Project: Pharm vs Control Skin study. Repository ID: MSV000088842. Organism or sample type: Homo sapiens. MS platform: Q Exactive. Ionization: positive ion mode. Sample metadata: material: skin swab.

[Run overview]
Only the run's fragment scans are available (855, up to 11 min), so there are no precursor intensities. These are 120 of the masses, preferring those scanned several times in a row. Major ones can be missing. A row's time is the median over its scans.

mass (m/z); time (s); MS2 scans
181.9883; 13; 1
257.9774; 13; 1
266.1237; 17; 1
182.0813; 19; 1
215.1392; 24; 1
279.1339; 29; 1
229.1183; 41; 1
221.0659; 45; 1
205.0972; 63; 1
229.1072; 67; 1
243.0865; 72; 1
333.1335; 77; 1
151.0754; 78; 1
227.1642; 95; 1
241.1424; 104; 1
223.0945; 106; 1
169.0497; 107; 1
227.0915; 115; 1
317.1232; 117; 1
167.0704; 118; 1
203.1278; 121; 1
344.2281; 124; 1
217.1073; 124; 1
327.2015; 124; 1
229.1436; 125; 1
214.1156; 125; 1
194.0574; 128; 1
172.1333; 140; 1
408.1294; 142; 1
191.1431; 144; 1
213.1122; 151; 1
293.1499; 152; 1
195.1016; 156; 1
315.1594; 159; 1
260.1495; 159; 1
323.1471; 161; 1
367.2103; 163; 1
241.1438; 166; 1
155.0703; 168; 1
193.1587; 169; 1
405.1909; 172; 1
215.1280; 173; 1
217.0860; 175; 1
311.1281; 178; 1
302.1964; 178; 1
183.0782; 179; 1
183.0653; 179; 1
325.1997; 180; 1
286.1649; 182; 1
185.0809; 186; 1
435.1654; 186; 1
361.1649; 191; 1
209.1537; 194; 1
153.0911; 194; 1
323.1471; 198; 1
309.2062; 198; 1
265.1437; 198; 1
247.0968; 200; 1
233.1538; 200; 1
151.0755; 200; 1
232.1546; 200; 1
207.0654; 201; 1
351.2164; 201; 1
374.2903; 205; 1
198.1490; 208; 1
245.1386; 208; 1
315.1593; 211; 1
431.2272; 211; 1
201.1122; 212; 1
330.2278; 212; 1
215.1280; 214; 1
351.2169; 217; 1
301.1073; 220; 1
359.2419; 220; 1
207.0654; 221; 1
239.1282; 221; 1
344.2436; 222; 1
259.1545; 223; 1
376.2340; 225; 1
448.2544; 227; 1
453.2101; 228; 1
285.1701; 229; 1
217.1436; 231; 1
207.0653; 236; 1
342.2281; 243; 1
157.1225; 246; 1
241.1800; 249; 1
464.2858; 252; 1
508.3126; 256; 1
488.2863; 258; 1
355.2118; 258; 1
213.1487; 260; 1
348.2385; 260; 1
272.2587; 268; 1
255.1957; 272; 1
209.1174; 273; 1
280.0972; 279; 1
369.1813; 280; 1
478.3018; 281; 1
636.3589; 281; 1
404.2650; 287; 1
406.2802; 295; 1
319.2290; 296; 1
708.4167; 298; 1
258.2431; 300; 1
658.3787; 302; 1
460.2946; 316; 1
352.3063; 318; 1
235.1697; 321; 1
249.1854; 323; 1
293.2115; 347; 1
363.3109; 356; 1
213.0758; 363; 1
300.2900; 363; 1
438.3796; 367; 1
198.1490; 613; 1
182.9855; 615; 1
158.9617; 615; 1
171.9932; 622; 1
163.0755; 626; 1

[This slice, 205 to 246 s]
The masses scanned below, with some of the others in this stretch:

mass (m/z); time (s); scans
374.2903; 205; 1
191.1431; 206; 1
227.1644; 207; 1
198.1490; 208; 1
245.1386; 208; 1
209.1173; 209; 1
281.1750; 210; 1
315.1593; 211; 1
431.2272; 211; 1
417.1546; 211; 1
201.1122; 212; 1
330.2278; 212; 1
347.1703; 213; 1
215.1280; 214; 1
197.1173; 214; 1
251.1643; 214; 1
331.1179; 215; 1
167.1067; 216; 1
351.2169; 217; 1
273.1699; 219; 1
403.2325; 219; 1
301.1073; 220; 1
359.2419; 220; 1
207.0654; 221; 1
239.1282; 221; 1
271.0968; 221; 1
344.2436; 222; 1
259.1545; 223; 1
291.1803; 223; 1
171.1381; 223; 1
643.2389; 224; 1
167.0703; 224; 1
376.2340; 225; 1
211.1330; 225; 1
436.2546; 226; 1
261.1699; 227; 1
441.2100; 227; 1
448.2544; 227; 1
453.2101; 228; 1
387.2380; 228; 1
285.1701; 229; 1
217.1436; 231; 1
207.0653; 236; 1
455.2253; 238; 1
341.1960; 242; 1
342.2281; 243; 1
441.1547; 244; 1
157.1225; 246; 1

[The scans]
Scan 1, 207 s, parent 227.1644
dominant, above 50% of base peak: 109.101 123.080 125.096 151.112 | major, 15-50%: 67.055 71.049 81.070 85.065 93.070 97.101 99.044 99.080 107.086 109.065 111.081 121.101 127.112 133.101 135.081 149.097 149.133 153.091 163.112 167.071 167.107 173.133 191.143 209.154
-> Likely formula C13H22O3 ([M+H]+, ion C13H23O3+).
Peaks:
  m/z 67.055 C5H7+
  m/z 71.049 C4H7O+
  m/z 81.070 C6H9+
  m/z 85.065 C5H9O+
  m/z 93.070 C7H9+
  m/z 97.101 C7H13+
  m/z 99.044 C5H7O2+
  m/z 99.080 C6H11O+
  m/z 107.086 C8H11+
  m/z 109.065 C7H9O+
  m/z 109.101 C8H13+
  m/z 111.081 C7H11O+
  m/z 121.101 C9H13+
  m/z 125.096 C8H13O+
  m/z 127.112 C8H15O+
  m/z 133.101 C10H13+
  m/z 149.097 C10H13O+
  m/z 149.133 C11H17+ (loss of C2H6O3)
  m/z 151.112 C10H15O+ (loss of C3H8O2)
  m/z 153.091 C9H13O2+ (loss of C4H10O)
  m/z 163.112 C11H15O+
  m/z 167.107 C10H15O2+ (loss of C3H8O)
  m/z 173.133 C13H17+ (loss of 3 H2O)
  m/z 191.143 C13H19O+ (loss of 2 H2O)
  m/z 209.154 C13H21O2+ (loss of H2O)

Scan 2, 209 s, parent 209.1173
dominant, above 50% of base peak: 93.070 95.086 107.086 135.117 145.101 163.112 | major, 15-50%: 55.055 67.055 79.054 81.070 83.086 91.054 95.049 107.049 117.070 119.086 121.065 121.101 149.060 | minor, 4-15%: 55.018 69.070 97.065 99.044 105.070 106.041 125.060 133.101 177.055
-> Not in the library, but it fragments like Dihydroactinidiolide (CC1(C)CCCC2(C)OC(=O)C=C12) offset by +27.9949 = +CO. So [M+H]+ of C12H16O3. The link is tentative.
Peaks:
  m/z 55.018 C3H3O+
  m/z 55.055 C4H7+
  m/z 67.055 C5H7+
  m/z 69.070 C5H9+
  m/z 79.054 C6H7+
  m/z 81.070 C6H9+
  m/z 91.054 C7H7+
  m/z 93.070 C7H9+
  m/z 95.049 C6H7O+
  m/z 95.086 C7H11+
  m/z 97.065 C6H9O+
  m/z 105.070 C8H9+
  m/z 107.049 C7H7O+
  m/z 107.086 C8H11+
  m/z 117.070 C9H9+ (loss of C3H8O3)
  m/z 119.086 C9H11+ (loss of C3H6O3)
  m/z 121.065 C8H9O+ (loss of C4H8O2)
  m/z 121.101 C9H13+ (loss of C3H4O3)
  m/z 125.060 C7H9O2+ (loss of C5H8O)
  m/z 135.117 C10H15+ (loss of C2H2O3)
  m/z 145.101 C11H13+ (loss of CH2O2 + H2O)
  m/z 149.060 C9H9O2+ (loss of C3H8O)
  m/z 163.112 C11H15O+ (loss of CH2O2)

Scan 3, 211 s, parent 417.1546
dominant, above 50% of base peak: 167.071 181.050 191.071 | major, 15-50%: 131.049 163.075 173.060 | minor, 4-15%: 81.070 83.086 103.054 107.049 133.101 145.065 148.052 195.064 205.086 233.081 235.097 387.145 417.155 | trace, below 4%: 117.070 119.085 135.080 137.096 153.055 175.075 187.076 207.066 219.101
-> The ion is C22H25O8+. Class: Furanoid lignans.
Peaks:
  m/z 81.070 C6H9+
  m/z 83.086 C6H11+
  m/z 103.054 C8H7+
  m/z 107.049 C7H7O+
  m/z 131.049 C9H7O+
  m/z 133.101 C10H13+
  m/z 145.065 C10H9O+
  m/z 163.075 C10H11O2+
  m/z 167.071 C9H11O3+
  m/z 173.060 C11H9O2+
  m/z 181.050 C9H9O4+
  m/z 191.071 C11H11O3+
  m/z 195.064 C10H11O4+
  m/z 205.086 C12H13O3+
  m/z 233.081 C13H13O4+
  m/z 235.097 C13H15O4+
  m/z 417.155 precursor

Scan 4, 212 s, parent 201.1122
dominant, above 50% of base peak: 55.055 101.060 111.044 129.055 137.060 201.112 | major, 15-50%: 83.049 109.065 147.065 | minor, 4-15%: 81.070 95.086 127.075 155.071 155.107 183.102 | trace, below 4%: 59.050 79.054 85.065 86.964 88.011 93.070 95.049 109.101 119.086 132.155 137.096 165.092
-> The ion is C10H17O4+.
Peaks:
  m/z 55.055 C4H7+
  m/z 81.070 C6H9+
  m/z 83.049 C5H7O+
  m/z 95.086 C7H11+
  m/z 101.060 C5H9O2+
  m/z 109.065 C7H9O+ (loss of C3H8O3)
  m/z 111.044 C6H7O2+ (loss of C4H10O2)
  m/z 127.075 C7H11O2+ (loss of C3H6O2)
  m/z 129.055 C6H9O3+ (loss of C4H8O)
  m/z 137.060 C8H9O2+
  m/z 147.065 C6H11O4+ (loss of C4H6)
  m/z 155.071 C8H11O3+ (loss of C2H6O)
  m/z 155.107 C9H15O2+ (loss of CH2O2)
  m/z 183.102 C10H15O3+ (loss of H2O)
  m/z 201.112 precursor

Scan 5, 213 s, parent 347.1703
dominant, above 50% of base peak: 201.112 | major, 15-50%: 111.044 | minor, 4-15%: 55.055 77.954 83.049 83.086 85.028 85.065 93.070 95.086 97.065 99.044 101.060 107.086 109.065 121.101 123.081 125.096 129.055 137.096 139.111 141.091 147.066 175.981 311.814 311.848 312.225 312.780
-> Best ion formula, uncertain: C16H27O8+.
Peaks:
  m/z 55.055 C4H7+
  m/z 83.049 C5H7O+
  m/z 83.086 C6H11+
  m/z 85.028 C4H5O2+
  m/z 85.065 C5H9O+
  m/z 93.070 C7H9+
  m/z 95.086 C7H11+
  m/z 97.065 C6H9O+
  m/z 99.044 C5H7O2+
  m/z 101.060 C5H9O2+
  m/z 107.086 C8H11+
  m/z 109.065 C7H9O+
  m/z 111.044 C6H7O2+
  m/z 121.101 C9H13+
  m/z 125.096 C8H13O+
  m/z 129.055 C6H9O3+
  m/z 137.096 C9H13O+
  m/z 139.111 C9H15O+
  m/z 141.091 C8H13O2+
  m/z 147.066 C6H11O4+
  m/z 201.112 C10H17O4+

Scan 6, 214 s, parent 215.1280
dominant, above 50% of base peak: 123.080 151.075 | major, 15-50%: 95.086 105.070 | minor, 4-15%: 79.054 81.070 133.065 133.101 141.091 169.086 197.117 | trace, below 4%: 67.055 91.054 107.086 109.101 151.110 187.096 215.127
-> The ion is C11H19O4+. Class: Fatty Acyls. Possibly formed in the source.
Peaks:
  m/z 79.054 C6H7+
  m/z 81.070 C6H9+
  m/z 95.086 C7H11+
  m/z 105.070 C8H9+
  m/z 133.065 C9H9O+
  m/z 133.101 C10H13+
  m/z 141.091 C8H13O2+ (loss of C3H6O2)
  m/z 151.075 C9H11O2+
  m/z 169.086 C9H13O3+ (loss of C2H6O)
  m/z 197.117 C11H17O3+ (loss of H2O)
  m/z 215.127 precursor

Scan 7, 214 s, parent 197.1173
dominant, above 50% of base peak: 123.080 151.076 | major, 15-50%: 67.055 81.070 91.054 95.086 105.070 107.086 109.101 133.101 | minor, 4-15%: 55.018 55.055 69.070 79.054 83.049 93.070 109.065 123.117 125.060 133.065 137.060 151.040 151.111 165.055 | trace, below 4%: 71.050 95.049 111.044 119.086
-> The ion is C11H17O3+.
Peaks:
  m/z 55.018 C3H3O+
  m/z 55.055 C4H7+
  m/z 67.055 C5H7+
  m/z 69.070 C5H9+
  m/z 79.054 C6H7+
  m/z 81.070 C6H9+
  m/z 83.049 C5H7O+
  m/z 91.054 C7H7+
  m/z 93.070 C7H9+
  m/z 95.086 C7H11+
  m/z 105.070 C8H9+ (loss of C3H8O3)
  m/z 107.086 C8H11+ (loss of C3H6O3)
  m/z 109.065 C7H9O+ (loss of C4H8O2)
  m/z 109.101 C8H13+ (loss of C3H4O3)
  m/z 123.117 C9H15+ (loss of C2H2O3)
  m/z 125.060 C7H9O2+ (loss of C4H8O)
  m/z 133.065 C9H9O+
  m/z 133.101 C10H13+ (loss of CH2O2 + H2O)
  m/z 137.060 C8H9O2+ (loss of C3H8O)
  m/z 151.076 C9H11O2+ (loss of C2H6O)
  m/z 151.111 C10H15O+ (loss of CH2O2)

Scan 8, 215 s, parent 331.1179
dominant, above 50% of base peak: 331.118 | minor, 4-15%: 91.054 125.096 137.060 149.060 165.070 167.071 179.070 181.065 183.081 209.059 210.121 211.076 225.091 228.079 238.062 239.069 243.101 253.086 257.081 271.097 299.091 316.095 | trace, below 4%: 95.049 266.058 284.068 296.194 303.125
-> Likely formula C18H18O6 ([M+H]+, ion C18H19O6+).
Peaks:
  m/z 91.054 C7H7+
  m/z 95.049 C6H7O+
  m/z 125.096 C8H13O+
  m/z 137.060 C8H9O2+
  m/z 149.060 C9H9O2+
  m/z 165.070 C13H9+
  m/z 167.071 C9H11O3+
  m/z 179.070 C10H11O3+
  m/z 181.065 C13H9O+
  m/z 183.081 C13H11O+
  m/z 211.076 C14H11O2+
  m/z 225.091 C15H13O2+
  m/z 228.079 C14H12O3+•
  m/z 238.062 C15H10O3+•
  m/z 253.086 C16H13O3+ (loss of C2H6O3)
  m/z 257.081 C15H13O4+ (loss of C3H6O2)
  m/z 266.058 C16H10O4+•
  m/z 271.097 C16H15O4+ (loss of C2H4O2)
  m/z 284.068 C16H12O5+•
  m/z 299.091 C17H15O5+ (loss of CH4O)
  m/z 316.095 C17H16O6+•
  m/z 331.118 precursor

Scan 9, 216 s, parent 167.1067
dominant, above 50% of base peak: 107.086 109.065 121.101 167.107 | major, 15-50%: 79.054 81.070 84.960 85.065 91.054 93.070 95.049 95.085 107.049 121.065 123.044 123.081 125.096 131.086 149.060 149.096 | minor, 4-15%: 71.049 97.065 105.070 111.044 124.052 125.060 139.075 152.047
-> The ion is C10H15O2+.
Peaks:
  m/z 71.049 C4H7O+ (loss of C6H8O)
  m/z 79.054 C6H7+ (loss of C4H8O2)
  m/z 81.070 C6H9+ (loss of C4H6O2)
  m/z 85.065 C5H9O+ (loss of C5H6O)
  m/z 91.054 C7H7+ (loss of C3H8O2)
  m/z 93.070 C7H9+ (loss of C3H6O2)
  m/z 95.049 C6H7O+ (loss of C4H8O)
  m/z 95.085 C7H11+ (loss of C3H4O2)
  m/z 97.065 C6H9O+ (loss of C4H6O)
  m/z 105.070 C8H9+ (loss of C2H6O2)
  m/z 107.049 C7H7O+ (loss of C3H8O)
  m/z 107.086 C8H11+ (loss of C2H4O2)
  m/z 109.065 C7H9O+ (loss of C3H6O)
  m/z 111.044 C6H7O2+ (loss of C4H8)
  m/z 121.065 C8H9O+ (loss of C2H6O)
  m/z 121.101 C9H13+ (loss of CH2O2)
  m/z 123.044 C7H7O2+ (loss of C3H8)
  m/z 124.052 C7H8O2+•
  m/z 125.060 C7H9O2+ (loss of C3H6)
  m/z 125.096 C8H13O+ (loss of C2H2O)
  m/z 131.086 C10H11+ (loss of 2 H2O)
  m/z 139.075 C8H11O2+ (loss of C2H4)
  m/z 149.096 C10H13O+ (loss of H2O)
  m/z 167.107 precursor

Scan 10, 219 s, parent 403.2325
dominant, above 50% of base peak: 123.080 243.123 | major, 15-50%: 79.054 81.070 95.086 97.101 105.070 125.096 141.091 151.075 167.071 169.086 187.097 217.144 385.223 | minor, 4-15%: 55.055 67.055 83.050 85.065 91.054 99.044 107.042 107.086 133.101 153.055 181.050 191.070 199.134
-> Level 4: C20H34O8 | [M+H]+.
Peaks:
  m/z 55.055 C4H7+
  m/z 67.055 C5H7+
  m/z 79.054 C6H7+
  m/z 81.070 C6H9+
  m/z 83.050 C5H7O+
  m/z 85.065 C5H9O+
  m/z 91.054 C7H7+
  m/z 95.086 C7H11+
  m/z 97.101 C7H13+
  m/z 99.044 C5H7O2+
  m/z 105.070 C8H9+
  m/z 107.086 C8H11+
  m/z 125.096 C8H13O+
  m/z 133.101 C10H13+
  m/z 141.091 C8H13O2+
  m/z 151.075 C9H11O2+
  m/z 153.055 C8H9O3+
  m/z 167.071 C9H11O3+
  m/z 169.086 C9H13O3+
  m/z 181.050 C9H9O4+
  m/z 187.097 C9H15O4+
  m/z 191.070 C11H11O3+
  m/z 199.134 C11H19O3+
  m/z 217.144 C11H21O4+
  m/z 243.123 C12H19O5+
  m/z 385.223 C20H33O7+ (loss of H2O)

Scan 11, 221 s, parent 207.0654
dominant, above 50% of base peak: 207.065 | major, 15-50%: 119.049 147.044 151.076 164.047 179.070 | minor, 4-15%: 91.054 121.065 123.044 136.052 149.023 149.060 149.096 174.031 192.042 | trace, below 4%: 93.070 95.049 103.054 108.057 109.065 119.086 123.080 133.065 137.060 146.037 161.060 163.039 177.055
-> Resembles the [M+H-H2O]+ spectrum of 3,4-Dimethoxycinnamic acid (COc1ccc(C=CC(=O)O)cc1OC, m/z 191.0703); the precursor differs by +O. That gives C11H11O4+. The link is tentative.
Peaks:
  m/z 91.054 C7H7+
  m/z 95.049 C6H7O+
  m/z 103.054 C8H7+
  m/z 119.049 C8H7O+ (loss of C3H4O3)
  m/z 121.065 C8H9O+ (loss of C3H2O3)
  m/z 123.044 C7H7O2+ (loss of C4H4O2)
  m/z 133.065 C9H9O+ (loss of C2H2O3)
  m/z 136.052 C8H8O2+•
  m/z 147.044 C9H7O2+ (loss of C2H4O2)
  m/z 149.023 C8H5O3+ (loss of C3H6O)
  m/z 149.060 C9H9O2+ (loss of C2H2O2)
  m/z 151.076 C9H11O2+ (loss of C2O2)
  m/z 161.060 C10H9O2+ (loss of CH2O2)
  m/z 163.039 C9H7O3+ (loss of C2H4O)
  m/z 164.047 C9H8O3+•
  m/z 177.055 C10H9O3+ (loss of CH2O)
  m/z 179.070 C10H11O3+ (loss of CO)
  m/z 192.042 C10H8O4+•
  m/z 207.065 precursor

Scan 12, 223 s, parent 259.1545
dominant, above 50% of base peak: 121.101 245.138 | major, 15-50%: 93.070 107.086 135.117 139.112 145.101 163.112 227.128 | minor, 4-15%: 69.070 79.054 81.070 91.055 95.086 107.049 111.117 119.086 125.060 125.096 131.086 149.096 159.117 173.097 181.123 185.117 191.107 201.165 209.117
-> Likely formula C13H22O5 ([M+H]+, ion C13H23O5+).
Peaks:
  m/z 69.070 C5H9+
  m/z 79.054 C6H7+
  m/z 81.070 C6H9+
  m/z 91.055 C7H7+
  m/z 93.070 C7H9+
  m/z 95.086 C7H11+
  m/z 107.049 C7H7O+
  m/z 107.086 C8H11+
  m/z 111.117 C8H15+
  m/z 119.086 C9H11+
  m/z 121.101 C9H13+
  m/z 125.060 C7H9O2+
  m/z 125.096 C8H13O+
  m/z 131.086 C10H11+
  m/z 135.117 C10H15+
  m/z 139.112 C9H15O+
  m/z 145.101 C11H13+
  m/z 149.096 C10H13O+
  m/z 159.117 C12H15+
  m/z 163.112 C11H15O+
  m/z 173.097 C12H13O+
  m/z 181.123 C11H17O2+ (loss of C2H6O3)
  m/z 185.117 C10H17O3+ (loss of C3H6O2)
  m/z 191.107 C12H15O2+
  m/z 209.117 C12H17O3+
  m/z 227.128 C12H19O4+ (loss of CH4O)
  m/z 245.138 C12H21O5+ (loss of CH2)

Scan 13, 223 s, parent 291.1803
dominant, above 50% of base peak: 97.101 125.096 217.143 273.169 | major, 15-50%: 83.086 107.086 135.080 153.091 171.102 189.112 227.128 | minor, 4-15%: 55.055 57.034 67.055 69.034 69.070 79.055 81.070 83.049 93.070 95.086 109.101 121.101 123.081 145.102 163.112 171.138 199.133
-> Likely formula C14H26O6 ([M+H]+, ion C14H27O6+).
Structure candidates for C14H26O6 [M+H]+, most likely first:
  9-O-(2,3-dihydroxypropyl) 1-O-ethyl nonanedioate, CCOC(=O)CCCCCCCC(=O)OCC(O)CO (in silico), p=18%
  something else, p=82%
Peaks:
  m/z 55.055 C4H7+
  m/z 57.034 C3H5O+
  m/z 67.055 C5H7+
  m/z 69.034 C4H5O+
  m/z 69.070 C5H9+
  m/z 79.055 C6H7+
  m/z 81.070 C6H9+
  m/z 83.049 C5H7O+
  m/z 83.086 C6H11+
  m/z 93.070 C7H9+
  m/z 95.086 C7H11+
  m/z 97.101 C7H13+
  m/z 107.086 C8H11+
  m/z 109.101 C8H13+
  m/z 121.101 C9H13+
  m/z 125.096 C8H13O+
  m/z 135.080 C9H11O+
  m/z 145.102 C11H13+
  m/z 153.091 C9H13O2+
  m/z 163.112 C11H15O+
  m/z 171.102 C9H15O3+
  m/z 171.138 C10H19O2+
  m/z 189.112 C9H17O4+
  m/z 199.133 C11H19O3+ (loss of C3H8O3)
  m/z 217.143 C11H21O4+ (loss of C3H6O2)
  m/z 227.128 C12H19O4+
  m/z 273.169 C14H25O5+ (loss of H2O)

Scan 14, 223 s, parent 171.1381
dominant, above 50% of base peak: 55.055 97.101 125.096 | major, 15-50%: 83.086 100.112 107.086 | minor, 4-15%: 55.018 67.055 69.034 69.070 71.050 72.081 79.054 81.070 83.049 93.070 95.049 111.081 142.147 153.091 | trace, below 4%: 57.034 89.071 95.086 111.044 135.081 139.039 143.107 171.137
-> The ion is C10H19O2+.
Peaks:
  m/z 55.018 C3H3O+
  m/z 55.055 C4H7+
  m/z 67.055 C5H7+
  m/z 69.034 C4H5O+
  m/z 69.070 C5H9+
  m/z 71.050 C4H7O+
  m/z 79.054 C6H7+
  m/z 81.070 C6H9+ (loss of C4H10O2)
  m/z 83.049 C5H7O+ (loss of C5H12O)
  m/z 83.086 C6H11+ (loss of C4H8O2)
  m/z 93.070 C7H9+
  m/z 97.101 C7H13+ (loss of C3H6O2)
  m/z 107.086 C8H11+
  m/z 111.081 C7H11O+ (loss of C3H8O)
  m/z 125.096 C8H13O+ (loss of C2H6O)
  m/z 171.137 precursor

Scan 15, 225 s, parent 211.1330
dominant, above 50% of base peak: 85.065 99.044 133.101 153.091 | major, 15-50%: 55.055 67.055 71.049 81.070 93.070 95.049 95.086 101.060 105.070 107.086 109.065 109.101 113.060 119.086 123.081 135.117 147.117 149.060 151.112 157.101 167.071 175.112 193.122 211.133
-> The ion is C12H19O3+.
Peaks:
  m/z 55.055 C4H7+
  m/z 67.055 C5H7+
  m/z 71.049 C4H7O+
  m/z 81.070 C6H9+
  m/z 85.065 C5H9O+
  m/z 93.070 C7H9+
  m/z 95.049 C6H7O+
  m/z 95.086 C7H11+
  m/z 99.044 C5H7O2+
  m/z 101.060 C5H9O2+
  m/z 105.070 C8H9+
  m/z 107.086 C8H11+
  m/z 109.065 C7H9O+
  m/z 109.101 C8H13+
  m/z 113.060 C6H9O2+ (loss of C6H10O)
  m/z 119.086 C9H11+ (loss of C3H8O3)
  m/z 133.101 C10H13+ (loss of C2H6O3)
  m/z 135.117 C10H15+ (loss of C2H4O3)
  m/z 147.117 C11H15+ (loss of CH2O2 + H2O)
  m/z 149.060 C9H9O2+
  m/z 151.112 C10H15O+ (loss of C2H4O2)
  m/z 153.091 C9H13O2+ (loss of C3H6O)
  m/z 157.101 C12H13+ (loss of 3 H2O)
  m/z 167.071 C9H11O3+ (loss of C3H8)
  m/z 175.112 C12H15O+ (loss of 2 H2O)
  m/z 193.122 C12H17O2+ (loss of H2O)
  m/z 211.133 precursor

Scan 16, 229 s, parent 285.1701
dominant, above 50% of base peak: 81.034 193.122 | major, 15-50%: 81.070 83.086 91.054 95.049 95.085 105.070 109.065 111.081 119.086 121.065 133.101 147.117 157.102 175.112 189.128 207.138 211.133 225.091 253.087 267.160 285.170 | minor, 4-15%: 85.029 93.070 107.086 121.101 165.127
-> Likely formula C15H24O5 ([M+H]+, ion C15H25O5+).
Structure candidates for C15H24O5 [M+H]+, most likely first:
  O=C(CCCCCCCc1ccco1)OCC(O)CO (in silico), p=11%
  CCC=CCC1C(=O)CCC1CC(=O)OCC(O)CO, p=10%
  something else, p=79%
Peaks:
  m/z 81.034 C5H5O+
  m/z 81.070 C6H9+
  m/z 83.086 C6H11+
  m/z 85.029 C4H5O2+
  m/z 91.054 C7H7+
  m/z 93.070 C7H9+
  m/z 95.049 C6H7O+
  m/z 95.085 C7H11+
  m/z 105.070 C8H9+
  m/z 107.086 C8H11+
  m/z 109.065 C7H9O+
  m/z 111.081 C7H11O+
  m/z 119.086 C9H11+
  m/z 121.065 C8H9O+
  m/z 121.101 C9H13+
  m/z 133.101 C10H13+
  m/z 147.117 C11H15+
  m/z 157.102 C12H13+
  m/z 165.127 C11H17O+
  m/z 175.112 C12H15O+
  m/z 189.128 C13H17O+
  m/z 193.122 C12H17O2+ (loss of C3H8O3)
  m/z 207.138 C13H19O2+ (loss of C2H6O3)
  m/z 211.133 C12H19O3+ (loss of C3H6O2)
  m/z 267.160 C15H23O4+ (loss of H2O)
  m/z 285.170 precursor

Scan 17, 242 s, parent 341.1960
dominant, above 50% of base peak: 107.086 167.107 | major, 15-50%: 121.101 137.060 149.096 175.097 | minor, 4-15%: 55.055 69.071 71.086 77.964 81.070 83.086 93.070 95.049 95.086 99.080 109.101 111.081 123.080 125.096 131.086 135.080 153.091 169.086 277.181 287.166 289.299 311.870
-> The ion is C18H29O6+.
Peaks:
  m/z 55.055 C4H7+
  m/z 69.071 C5H9+
  m/z 71.086 C5H11+
  m/z 81.070 C6H9+
  m/z 83.086 C6H11+
  m/z 93.070 C7H9+
  m/z 95.049 C6H7O+
  m/z 95.086 C7H11+
  m/z 99.080 C6H11O+
  m/z 107.086 C8H11+
  m/z 109.101 C8H13+
  m/z 111.081 C7H11O+
  m/z 121.101 C9H13+
  m/z 125.096 C8H13O+
  m/z 131.086 C10H11+
  m/z 135.080 C9H11O+
  m/z 137.060 C8H9O2+
  m/z 149.096 C10H13O+
  m/z 153.091 C9H13O2+
  m/z 167.107 C10H15O2+
  m/z 169.086 C9H13O3+
  m/z 175.097 C8H15O4+

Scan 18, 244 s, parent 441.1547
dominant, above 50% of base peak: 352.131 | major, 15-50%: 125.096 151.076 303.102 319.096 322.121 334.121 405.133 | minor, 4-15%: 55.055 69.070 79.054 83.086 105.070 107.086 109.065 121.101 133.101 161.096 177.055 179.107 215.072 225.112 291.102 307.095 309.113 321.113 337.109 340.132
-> Best ion formula, uncertain: C24H25O8+.
Peaks:
  m/z 55.055 C4H7+
  m/z 69.070 C5H9+
  m/z 79.054 C6H7+
  m/z 83.086 C6H11+
  m/z 105.070 C8H9+
  m/z 107.086 C8H11+
  m/z 109.065 C7H9O+
  m/z 121.101 C9H13+
  m/z 125.096 C8H13O+
  m/z 133.101 C10H13+
  m/z 151.076 C9H11O2+
  m/z 161.096 C11H13O+
  m/z 177.055 C10H9O3+
  m/z 179.107 C11H15O2+
  m/z 225.112 C12H17O4+
  m/z 291.102 C19H15O3+
  m/z 303.102 C20H15O3+
  m/z 309.113 C19H17O4+
  m/z 319.096 C20H15O4+
  m/z 321.113 C20H17O4+
  m/z 322.121 C20H18O4+•
  m/z 334.121 C21H18O4+•
  m/z 340.132 C20H20O5+•
  m/z 352.131 C21H20O5+•
  m/z 405.133 C24H21O6+ (loss of 2 H2O)

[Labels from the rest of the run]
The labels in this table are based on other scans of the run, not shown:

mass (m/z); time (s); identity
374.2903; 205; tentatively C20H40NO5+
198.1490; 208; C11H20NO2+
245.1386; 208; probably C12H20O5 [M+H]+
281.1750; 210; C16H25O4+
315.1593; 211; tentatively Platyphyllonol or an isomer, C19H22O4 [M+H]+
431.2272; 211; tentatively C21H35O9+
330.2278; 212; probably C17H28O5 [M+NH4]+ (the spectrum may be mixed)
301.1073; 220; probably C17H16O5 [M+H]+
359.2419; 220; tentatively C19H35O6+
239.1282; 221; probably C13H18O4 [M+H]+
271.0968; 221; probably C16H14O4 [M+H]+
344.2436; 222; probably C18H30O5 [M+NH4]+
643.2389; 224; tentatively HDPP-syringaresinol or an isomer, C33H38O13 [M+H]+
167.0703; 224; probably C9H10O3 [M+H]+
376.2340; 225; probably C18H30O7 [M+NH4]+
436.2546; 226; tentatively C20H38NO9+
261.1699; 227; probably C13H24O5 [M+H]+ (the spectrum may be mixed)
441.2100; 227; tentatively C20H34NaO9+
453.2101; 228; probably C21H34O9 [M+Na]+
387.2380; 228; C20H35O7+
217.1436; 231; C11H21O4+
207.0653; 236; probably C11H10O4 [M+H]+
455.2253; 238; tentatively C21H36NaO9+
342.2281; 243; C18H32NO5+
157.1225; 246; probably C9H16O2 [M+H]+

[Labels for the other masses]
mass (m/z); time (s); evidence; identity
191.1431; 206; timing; probably [M+H-2H2O]+ of the molecule that gives 227.1644 (C13H22O3)
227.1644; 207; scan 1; probably C13H22O3 [M+H]+
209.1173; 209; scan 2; probably C12H16O3 [M+H]+
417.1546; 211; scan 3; C22H25O8+
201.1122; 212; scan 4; C10H17O4+
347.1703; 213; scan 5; tentatively C16H27O8+
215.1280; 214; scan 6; C11H19O4+
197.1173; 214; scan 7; C11H17O3+
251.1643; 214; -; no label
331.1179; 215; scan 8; probably C18H18O6 [M+H]+
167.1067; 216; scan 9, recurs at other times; C10H15O2+ (perhaps background, or a peak's tail)
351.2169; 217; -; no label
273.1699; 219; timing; probably [M+H-H2O]+ of the molecule that gives 291.1803 (C14H26O6)
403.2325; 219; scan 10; probably C20H34O8 [M+H]+
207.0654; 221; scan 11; C11H11O4+
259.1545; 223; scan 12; probably C13H22O5 [M+H]+
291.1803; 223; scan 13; probably C14H26O6 [M+H]+
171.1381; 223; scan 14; C10H19O2+
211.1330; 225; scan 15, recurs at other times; C12H19O3+ (perhaps background, or a peak's tail)
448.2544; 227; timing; probably [M+NH4]+ of the molecule that gives 453.2101 (C21H34O9)
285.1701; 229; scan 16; probably C15H24O5 [M+H]+
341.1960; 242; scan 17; C18H29O6+
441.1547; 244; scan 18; tentatively C24H25O8+

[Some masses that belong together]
- At 207 s, 2 masses probably come from one molecule, C13H22O3: 227.1644 [M+H]+ and 191.1431 [M+H-2H2O]+.
- At 223 s, 2 masses probably come from one molecule, C14H26O6: 291.1803 [M+H]+ and 273.1699 [M+H-H2O]+.
- At 228 s, 2 masses probably come from one molecule, C21H34O9: 453.2101 [M+Na]+ and 448.2544 [M+NH4]+.